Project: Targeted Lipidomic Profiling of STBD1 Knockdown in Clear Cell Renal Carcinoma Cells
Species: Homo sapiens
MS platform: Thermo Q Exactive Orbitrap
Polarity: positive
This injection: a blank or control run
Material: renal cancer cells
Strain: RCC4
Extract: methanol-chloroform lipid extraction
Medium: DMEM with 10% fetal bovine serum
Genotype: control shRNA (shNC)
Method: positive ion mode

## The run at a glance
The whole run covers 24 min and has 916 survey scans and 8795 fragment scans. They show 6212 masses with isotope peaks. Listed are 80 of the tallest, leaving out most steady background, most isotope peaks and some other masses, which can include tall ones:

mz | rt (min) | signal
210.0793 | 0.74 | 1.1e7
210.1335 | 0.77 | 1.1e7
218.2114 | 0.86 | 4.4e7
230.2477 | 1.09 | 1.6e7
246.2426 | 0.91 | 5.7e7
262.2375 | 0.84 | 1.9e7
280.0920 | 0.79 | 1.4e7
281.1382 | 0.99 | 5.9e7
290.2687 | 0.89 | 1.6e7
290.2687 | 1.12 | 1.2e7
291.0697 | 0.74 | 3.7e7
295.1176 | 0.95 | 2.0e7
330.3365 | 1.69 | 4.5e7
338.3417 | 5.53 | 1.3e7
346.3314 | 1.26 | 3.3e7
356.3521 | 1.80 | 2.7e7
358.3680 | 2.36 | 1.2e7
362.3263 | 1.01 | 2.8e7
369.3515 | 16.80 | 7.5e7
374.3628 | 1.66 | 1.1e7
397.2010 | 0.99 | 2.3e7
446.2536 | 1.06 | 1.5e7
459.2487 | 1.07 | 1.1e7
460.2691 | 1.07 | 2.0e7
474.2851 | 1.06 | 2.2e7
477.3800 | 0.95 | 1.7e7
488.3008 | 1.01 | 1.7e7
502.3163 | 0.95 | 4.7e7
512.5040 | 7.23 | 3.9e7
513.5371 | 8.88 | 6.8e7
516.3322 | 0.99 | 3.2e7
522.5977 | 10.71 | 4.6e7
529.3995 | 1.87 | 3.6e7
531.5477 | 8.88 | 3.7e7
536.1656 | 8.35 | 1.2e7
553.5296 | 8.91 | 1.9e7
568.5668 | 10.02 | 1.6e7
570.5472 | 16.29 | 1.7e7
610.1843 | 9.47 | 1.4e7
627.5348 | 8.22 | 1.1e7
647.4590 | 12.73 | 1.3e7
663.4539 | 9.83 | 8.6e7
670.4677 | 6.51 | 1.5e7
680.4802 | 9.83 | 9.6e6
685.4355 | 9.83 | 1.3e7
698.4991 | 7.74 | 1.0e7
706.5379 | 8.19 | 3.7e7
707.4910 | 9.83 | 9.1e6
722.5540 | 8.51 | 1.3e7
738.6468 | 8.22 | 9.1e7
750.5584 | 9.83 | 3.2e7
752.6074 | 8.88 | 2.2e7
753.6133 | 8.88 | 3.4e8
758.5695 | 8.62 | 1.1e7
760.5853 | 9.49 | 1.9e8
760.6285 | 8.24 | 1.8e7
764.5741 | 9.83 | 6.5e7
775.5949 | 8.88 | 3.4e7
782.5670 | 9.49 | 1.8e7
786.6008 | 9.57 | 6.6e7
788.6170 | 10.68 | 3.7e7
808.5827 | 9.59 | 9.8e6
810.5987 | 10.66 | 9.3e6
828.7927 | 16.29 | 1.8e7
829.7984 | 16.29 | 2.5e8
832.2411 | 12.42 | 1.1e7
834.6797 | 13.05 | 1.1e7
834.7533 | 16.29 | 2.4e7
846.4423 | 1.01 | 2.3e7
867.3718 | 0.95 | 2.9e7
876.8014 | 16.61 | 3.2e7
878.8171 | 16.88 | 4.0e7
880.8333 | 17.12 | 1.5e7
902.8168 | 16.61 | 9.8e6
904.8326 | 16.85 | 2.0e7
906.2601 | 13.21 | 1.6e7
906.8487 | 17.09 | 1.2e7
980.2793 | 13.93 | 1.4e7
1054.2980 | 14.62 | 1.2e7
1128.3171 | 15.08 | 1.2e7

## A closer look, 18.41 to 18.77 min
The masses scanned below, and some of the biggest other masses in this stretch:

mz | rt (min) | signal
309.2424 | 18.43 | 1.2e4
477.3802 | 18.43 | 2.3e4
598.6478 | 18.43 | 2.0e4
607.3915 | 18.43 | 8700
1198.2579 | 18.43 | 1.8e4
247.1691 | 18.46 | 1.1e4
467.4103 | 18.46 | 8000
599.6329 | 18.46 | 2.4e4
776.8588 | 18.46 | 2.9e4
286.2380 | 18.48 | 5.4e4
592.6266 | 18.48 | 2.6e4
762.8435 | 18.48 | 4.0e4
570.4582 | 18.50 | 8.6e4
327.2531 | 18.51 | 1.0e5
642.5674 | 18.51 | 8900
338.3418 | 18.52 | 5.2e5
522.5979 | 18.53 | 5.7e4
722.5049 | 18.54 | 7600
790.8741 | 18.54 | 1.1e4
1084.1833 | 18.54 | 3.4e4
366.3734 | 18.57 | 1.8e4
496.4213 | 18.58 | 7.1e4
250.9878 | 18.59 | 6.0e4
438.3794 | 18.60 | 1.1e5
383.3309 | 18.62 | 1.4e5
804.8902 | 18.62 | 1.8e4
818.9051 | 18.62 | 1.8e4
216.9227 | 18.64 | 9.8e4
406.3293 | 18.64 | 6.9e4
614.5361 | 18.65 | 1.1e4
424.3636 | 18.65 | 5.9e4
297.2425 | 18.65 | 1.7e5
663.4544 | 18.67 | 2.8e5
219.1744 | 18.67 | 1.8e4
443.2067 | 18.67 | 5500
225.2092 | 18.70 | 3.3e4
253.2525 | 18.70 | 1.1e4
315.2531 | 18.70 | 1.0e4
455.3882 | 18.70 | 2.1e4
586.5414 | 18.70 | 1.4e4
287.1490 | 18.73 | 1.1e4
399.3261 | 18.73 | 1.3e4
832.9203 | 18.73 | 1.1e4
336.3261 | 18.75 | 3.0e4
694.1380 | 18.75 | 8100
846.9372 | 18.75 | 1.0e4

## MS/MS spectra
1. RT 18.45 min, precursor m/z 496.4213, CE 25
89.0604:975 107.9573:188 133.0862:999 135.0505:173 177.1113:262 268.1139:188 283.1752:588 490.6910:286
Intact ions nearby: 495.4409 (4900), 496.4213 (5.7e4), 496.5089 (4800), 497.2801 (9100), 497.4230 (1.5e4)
Likely formula C26H54O7 ([M+NH4]+, ion C26H58NO7+).

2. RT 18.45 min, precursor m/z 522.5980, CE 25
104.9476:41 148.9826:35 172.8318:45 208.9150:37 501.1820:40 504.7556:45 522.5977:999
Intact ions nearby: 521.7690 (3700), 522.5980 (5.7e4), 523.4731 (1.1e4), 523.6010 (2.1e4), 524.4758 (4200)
Tentative composition C36H76N+.

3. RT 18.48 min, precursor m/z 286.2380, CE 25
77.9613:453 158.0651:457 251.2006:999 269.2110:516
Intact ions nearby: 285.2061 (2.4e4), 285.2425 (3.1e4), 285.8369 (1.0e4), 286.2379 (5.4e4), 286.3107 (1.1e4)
Ion formula C16H32NO3+; adduct and structure open.

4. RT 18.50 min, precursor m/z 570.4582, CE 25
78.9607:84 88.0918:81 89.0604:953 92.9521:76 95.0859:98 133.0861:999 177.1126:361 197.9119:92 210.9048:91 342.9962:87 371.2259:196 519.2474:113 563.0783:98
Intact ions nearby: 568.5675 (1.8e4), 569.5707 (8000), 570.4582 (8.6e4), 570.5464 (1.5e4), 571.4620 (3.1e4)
Likely formula C29H60O9 ([M+NH4]+, ion C29H64NO9+). Likely class: Organooxygen compounds.
Assigned peaks:
m/z 177.1126 C8H17O4+
m/z 133.0861 C6H13O3+
m/z 95.0859 C7H11+
m/z 89.0604 C4H9O2+
Ranked candidates for C29H60O9 [M+NH4]+:
CCCCCCCCCCCC(C)OCCOCCOCCOCCOCCOCCOCCOCCO: 0.26
CCCCCCCCCCCCCOCCOCCOCCOCCOCCOCCOCCOCCO: 0.14
CCCCCCCCCCC(CC)OCCOCCOCCOCCOCCOCCOCCOCCO (in silico): 0.04
CCCCCCC(CCCCCC)OCCOCCOCCOCCOCCOCCOCCOCCO (in silico): 0.03
none of these: 0.53

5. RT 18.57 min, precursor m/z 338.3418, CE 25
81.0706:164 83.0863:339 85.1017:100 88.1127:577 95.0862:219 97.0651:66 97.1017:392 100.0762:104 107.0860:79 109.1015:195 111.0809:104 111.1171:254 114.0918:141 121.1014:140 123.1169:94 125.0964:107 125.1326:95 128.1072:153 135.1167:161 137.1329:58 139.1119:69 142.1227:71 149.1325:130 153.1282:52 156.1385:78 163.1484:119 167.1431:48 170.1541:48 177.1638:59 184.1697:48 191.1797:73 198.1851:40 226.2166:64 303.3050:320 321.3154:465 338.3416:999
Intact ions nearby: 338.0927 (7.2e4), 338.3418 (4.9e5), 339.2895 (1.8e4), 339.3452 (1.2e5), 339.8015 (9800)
Likely formula C22H43NO ([M+H]+, ion C22H44NO+).
Assigned peaks:
m/z 338.3416 C22H44NO+ precursor
m/z 184.1697 C11H22NO+ (loss of C11H22)
m/z 177.1638 C13H21+
m/z 170.1541 C10H20NO+ (loss of C12H24)
m/z 167.1431 C11H19O+ (loss of C11H25N)
m/z 163.1484 C12H19+
m/z 156.1385 C9H18NO+ (loss of C13H26)
m/z 153.1282 C10H17O+ (loss of C12H27N)
m/z 149.1325 C11H17+
m/z 142.1227 C8H16NO+ (loss of C14H28)
m/z 139.1119 C9H15O+ (loss of C13H29N)
m/z 137.1329 C10H17+
m/z 135.1167 C10H15+
m/z 128.1072 C7H14NO+
m/z 125.1326 C9H17+
m/z 125.0964 C8H13O+
m/z 123.1169 C9H15+
m/z 121.1014 C9H13+
m/z 114.0918 C6H12NO+
m/z 111.1171 C8H15+
m/z 111.0809 C7H11O+
m/z 109.1015 C8H13+
m/z 107.0860 C8H11+
m/z 100.0762 C5H10NO+
m/z 97.1017 C7H13+
m/z 97.0651 C6H9O+
m/z 95.0862 C7H11+
m/z 88.1127 C5H14N+
m/z 85.1017 C6H13+
m/z 83.0863 C6H11+
m/z 81.0706 C6H9+

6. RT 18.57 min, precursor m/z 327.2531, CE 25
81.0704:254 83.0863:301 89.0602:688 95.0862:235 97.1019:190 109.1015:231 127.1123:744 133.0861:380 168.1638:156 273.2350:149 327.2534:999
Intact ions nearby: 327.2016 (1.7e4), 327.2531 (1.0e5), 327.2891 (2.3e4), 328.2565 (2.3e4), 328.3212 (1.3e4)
Ion formula C19H35O4+; adduct and structure open.
Assigned peaks:
m/z 327.2534 C19H35O4+ precursor
m/z 127.1123 C8H15O+
m/z 109.1015 C8H13+
m/z 97.1019 C7H13+
m/z 95.0862 C7H11+
m/z 83.0863 C6H11+
m/z 81.0704 C6H9+

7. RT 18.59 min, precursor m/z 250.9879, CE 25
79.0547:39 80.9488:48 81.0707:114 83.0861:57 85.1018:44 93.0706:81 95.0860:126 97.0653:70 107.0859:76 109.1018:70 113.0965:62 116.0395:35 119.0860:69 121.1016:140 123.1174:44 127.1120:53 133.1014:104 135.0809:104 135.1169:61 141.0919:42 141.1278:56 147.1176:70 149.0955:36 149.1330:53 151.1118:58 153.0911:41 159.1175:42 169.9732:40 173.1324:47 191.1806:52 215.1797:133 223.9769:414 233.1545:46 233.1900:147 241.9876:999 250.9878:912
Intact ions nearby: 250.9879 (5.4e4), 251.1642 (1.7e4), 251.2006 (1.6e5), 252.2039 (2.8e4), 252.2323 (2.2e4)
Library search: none. No confident formula. Precursor loses HCN to 223.9769. The spectrum may be mixed.

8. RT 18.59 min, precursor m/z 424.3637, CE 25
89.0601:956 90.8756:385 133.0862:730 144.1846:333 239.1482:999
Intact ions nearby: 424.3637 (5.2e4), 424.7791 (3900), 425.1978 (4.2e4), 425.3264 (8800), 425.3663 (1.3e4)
Tentative composition C22H50NO6+.

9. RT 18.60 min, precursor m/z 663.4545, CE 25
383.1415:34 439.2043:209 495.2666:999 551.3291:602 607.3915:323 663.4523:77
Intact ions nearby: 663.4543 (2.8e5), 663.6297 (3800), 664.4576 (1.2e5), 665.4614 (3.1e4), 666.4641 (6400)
[M+H]+ of C42H63O4P, probably Tris(2,4-di-tert-butylphenyl)phosphate, CC(C)(C)c1ccc(OP(=O)(Oc2ccc(C(C)(C)C)cc2C(C)(C)C)Oc2ccc(C(C)(C)C)cc2C(C)(C)C)c(C(C)(C)C)c1.

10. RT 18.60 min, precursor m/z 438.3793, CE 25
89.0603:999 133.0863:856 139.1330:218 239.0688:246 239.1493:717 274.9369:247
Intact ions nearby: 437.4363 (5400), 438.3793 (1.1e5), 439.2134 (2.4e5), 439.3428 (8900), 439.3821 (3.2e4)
Likely formula C23H48O6 ([M+NH4]+, ion C23H52NO6+).
Assigned peaks:
m/z 239.1493 C10H23O6+ (loss of C13H29N)
Ranked candidates for C23H48O6 [M+NH4]+:
2-[2-[2-[2-(2-tridecoxyethoxy)ethoxy]ethoxy]ethoxy]ethanol, CCCCCCCCCCCCCOCCOCCOCCOCCOCCO: 0.13
CCCCCCCCCCCC(C)OCCOCCOCCOCCOCCO (in silico): 0.08
CCCCCCCC(CCCCC)OCCOCCOCCOCCOCCO: 0.03
none of these: 0.76

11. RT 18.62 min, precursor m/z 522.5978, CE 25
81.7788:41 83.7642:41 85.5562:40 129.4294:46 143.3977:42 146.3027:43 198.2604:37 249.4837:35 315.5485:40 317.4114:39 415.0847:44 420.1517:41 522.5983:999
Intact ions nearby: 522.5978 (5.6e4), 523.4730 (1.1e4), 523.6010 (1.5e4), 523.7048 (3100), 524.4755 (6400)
Tentative composition C36H76N+. This scan alone may not settle the call.

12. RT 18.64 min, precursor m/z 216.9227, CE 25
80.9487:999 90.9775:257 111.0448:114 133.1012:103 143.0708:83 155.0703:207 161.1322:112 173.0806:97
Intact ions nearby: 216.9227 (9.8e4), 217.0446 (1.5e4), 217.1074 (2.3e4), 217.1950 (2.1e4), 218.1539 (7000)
Likely salt cluster ion: C2H2O4ClNa4+.

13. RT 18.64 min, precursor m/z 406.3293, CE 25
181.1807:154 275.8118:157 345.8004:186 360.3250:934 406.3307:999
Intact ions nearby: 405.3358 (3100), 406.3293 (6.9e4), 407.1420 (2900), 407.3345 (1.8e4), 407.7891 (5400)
Tentative composition C23H45NNaO3+.
Assigned peaks:
m/z 406.3307 C23H45NNaO3+ precursor
m/z 360.3250 C22H43NNaO+ (loss of CH2O2)
Ranked candidates for C23H45NO3 [M+Na]+:
11-(dodecanoylamino)undecanoic acid, CCCCCCCCCCCC(=O)NCCCCCCCCCCC(=O)O: 0.07
Serinolamide A, CCCCCCCCCCCCCC=CCCC(=O)N(C)C(CO)COC: 0.04
none of these: 0.89

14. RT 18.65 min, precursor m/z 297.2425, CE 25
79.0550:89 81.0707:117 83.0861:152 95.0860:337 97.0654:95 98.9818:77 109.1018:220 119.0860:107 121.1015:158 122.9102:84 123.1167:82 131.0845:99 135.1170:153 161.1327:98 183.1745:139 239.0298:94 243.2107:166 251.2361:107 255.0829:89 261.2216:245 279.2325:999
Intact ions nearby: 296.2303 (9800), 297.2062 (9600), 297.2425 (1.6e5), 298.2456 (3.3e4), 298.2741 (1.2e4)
Ion formula C18H33O3+; adduct and structure open.
Assigned peaks:
m/z 279.2325 C18H31O2+ (loss of H2O)
m/z 261.2216 C18H29O+ (loss of 2 H2O)
m/z 183.1745 C12H23O+ (loss of C6H10O2)
m/z 161.1327 C12H17+
m/z 135.1170 C10H15+ (loss of C8H18O3)
m/z 123.1167 C9H15+ (loss of C9H18O3)
m/z 121.1015 C9H13+ (loss of C9H20O3)
m/z 119.0860 C9H11+
m/z 109.1018 C8H13+ (loss of C10H20O3)
m/z 97.0654 C6H9O+
m/z 95.0860 C7H11+
m/z 83.0861 C6H11+
m/z 81.0707 C6H9+
m/z 79.0550 C6H7+

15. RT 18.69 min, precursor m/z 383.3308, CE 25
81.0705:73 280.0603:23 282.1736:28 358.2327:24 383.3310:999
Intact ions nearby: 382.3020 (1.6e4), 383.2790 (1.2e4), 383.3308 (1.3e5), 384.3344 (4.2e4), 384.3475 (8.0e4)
Tentative composition C27H43O+.

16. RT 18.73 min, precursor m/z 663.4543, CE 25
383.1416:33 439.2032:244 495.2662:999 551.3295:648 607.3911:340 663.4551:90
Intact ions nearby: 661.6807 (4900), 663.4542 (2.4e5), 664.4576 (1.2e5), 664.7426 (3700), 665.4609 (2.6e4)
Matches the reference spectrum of Tris(2,4-di-tert-butylphenyl)phosphate. Formula C42H63O4P, ion [M+H]+, structure CC(C)(C)c1ccc(OP(=O)(Oc2ccc(C(C)(C)C)cc2C(C)(C)C)Oc2ccc(C(C)(C)C)cc2C(C)(C)C)c(C(C)(C)C)c1.
Assigned peaks:
m/z 663.4551 C42H64O4P+ precursor
m/z 551.3295 C34H48O4P+ (loss of C8H16)
m/z 383.1416 C22H24O4P+

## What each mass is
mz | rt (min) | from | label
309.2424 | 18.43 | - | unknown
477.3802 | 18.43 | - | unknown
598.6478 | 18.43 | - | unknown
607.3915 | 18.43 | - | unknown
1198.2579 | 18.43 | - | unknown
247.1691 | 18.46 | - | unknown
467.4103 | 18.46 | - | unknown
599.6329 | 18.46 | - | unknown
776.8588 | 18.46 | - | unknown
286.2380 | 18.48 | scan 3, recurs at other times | probably C16H32NO3+ (perhaps background, or a peak's tail)
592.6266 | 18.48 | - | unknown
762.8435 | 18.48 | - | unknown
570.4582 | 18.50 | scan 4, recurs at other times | probably C29H60O9 [M+NH4]+ (perhaps background, or a peak's tail)
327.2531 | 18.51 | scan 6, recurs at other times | C19H35O4+ (perhaps background, or a peak's tail)
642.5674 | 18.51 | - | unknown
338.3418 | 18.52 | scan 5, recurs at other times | probably C22H43NO [M+H]+ (perhaps background, or a peak's tail)
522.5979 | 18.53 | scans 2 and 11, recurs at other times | tentatively C36H76N+ (perhaps background, or a peak's tail)
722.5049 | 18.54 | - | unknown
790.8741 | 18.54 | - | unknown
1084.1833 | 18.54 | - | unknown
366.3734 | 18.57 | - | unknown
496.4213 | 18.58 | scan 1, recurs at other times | probably C26H54O7 [M+NH4]+ (perhaps background, or a peak's tail)
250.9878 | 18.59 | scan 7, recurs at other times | unknown (perhaps background, or a peak's tail)
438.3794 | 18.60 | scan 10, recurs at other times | probably C23H48O6 [M+NH4]+ (perhaps background, or a peak's tail)
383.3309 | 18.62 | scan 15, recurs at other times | tentatively C27H43O+ (perhaps background, or a peak's tail)
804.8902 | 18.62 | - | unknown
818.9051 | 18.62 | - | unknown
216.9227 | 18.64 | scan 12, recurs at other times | probably a salt cluster ion (perhaps background, or a peak's tail)
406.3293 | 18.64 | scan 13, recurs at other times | tentatively C23H45NNaO3+ (perhaps background, or a peak's tail)
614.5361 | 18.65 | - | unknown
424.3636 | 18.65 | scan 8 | tentatively C22H50NO6+
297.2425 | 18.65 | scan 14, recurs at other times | C18H33O3+ (perhaps background, or a peak's tail)
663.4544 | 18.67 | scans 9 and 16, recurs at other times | likely Tris(2,4-di-tert-butylphenyl)phosphate, C42H63O4P [M+H]+, usually a lab contaminant (perhaps background, or a peak's tail)
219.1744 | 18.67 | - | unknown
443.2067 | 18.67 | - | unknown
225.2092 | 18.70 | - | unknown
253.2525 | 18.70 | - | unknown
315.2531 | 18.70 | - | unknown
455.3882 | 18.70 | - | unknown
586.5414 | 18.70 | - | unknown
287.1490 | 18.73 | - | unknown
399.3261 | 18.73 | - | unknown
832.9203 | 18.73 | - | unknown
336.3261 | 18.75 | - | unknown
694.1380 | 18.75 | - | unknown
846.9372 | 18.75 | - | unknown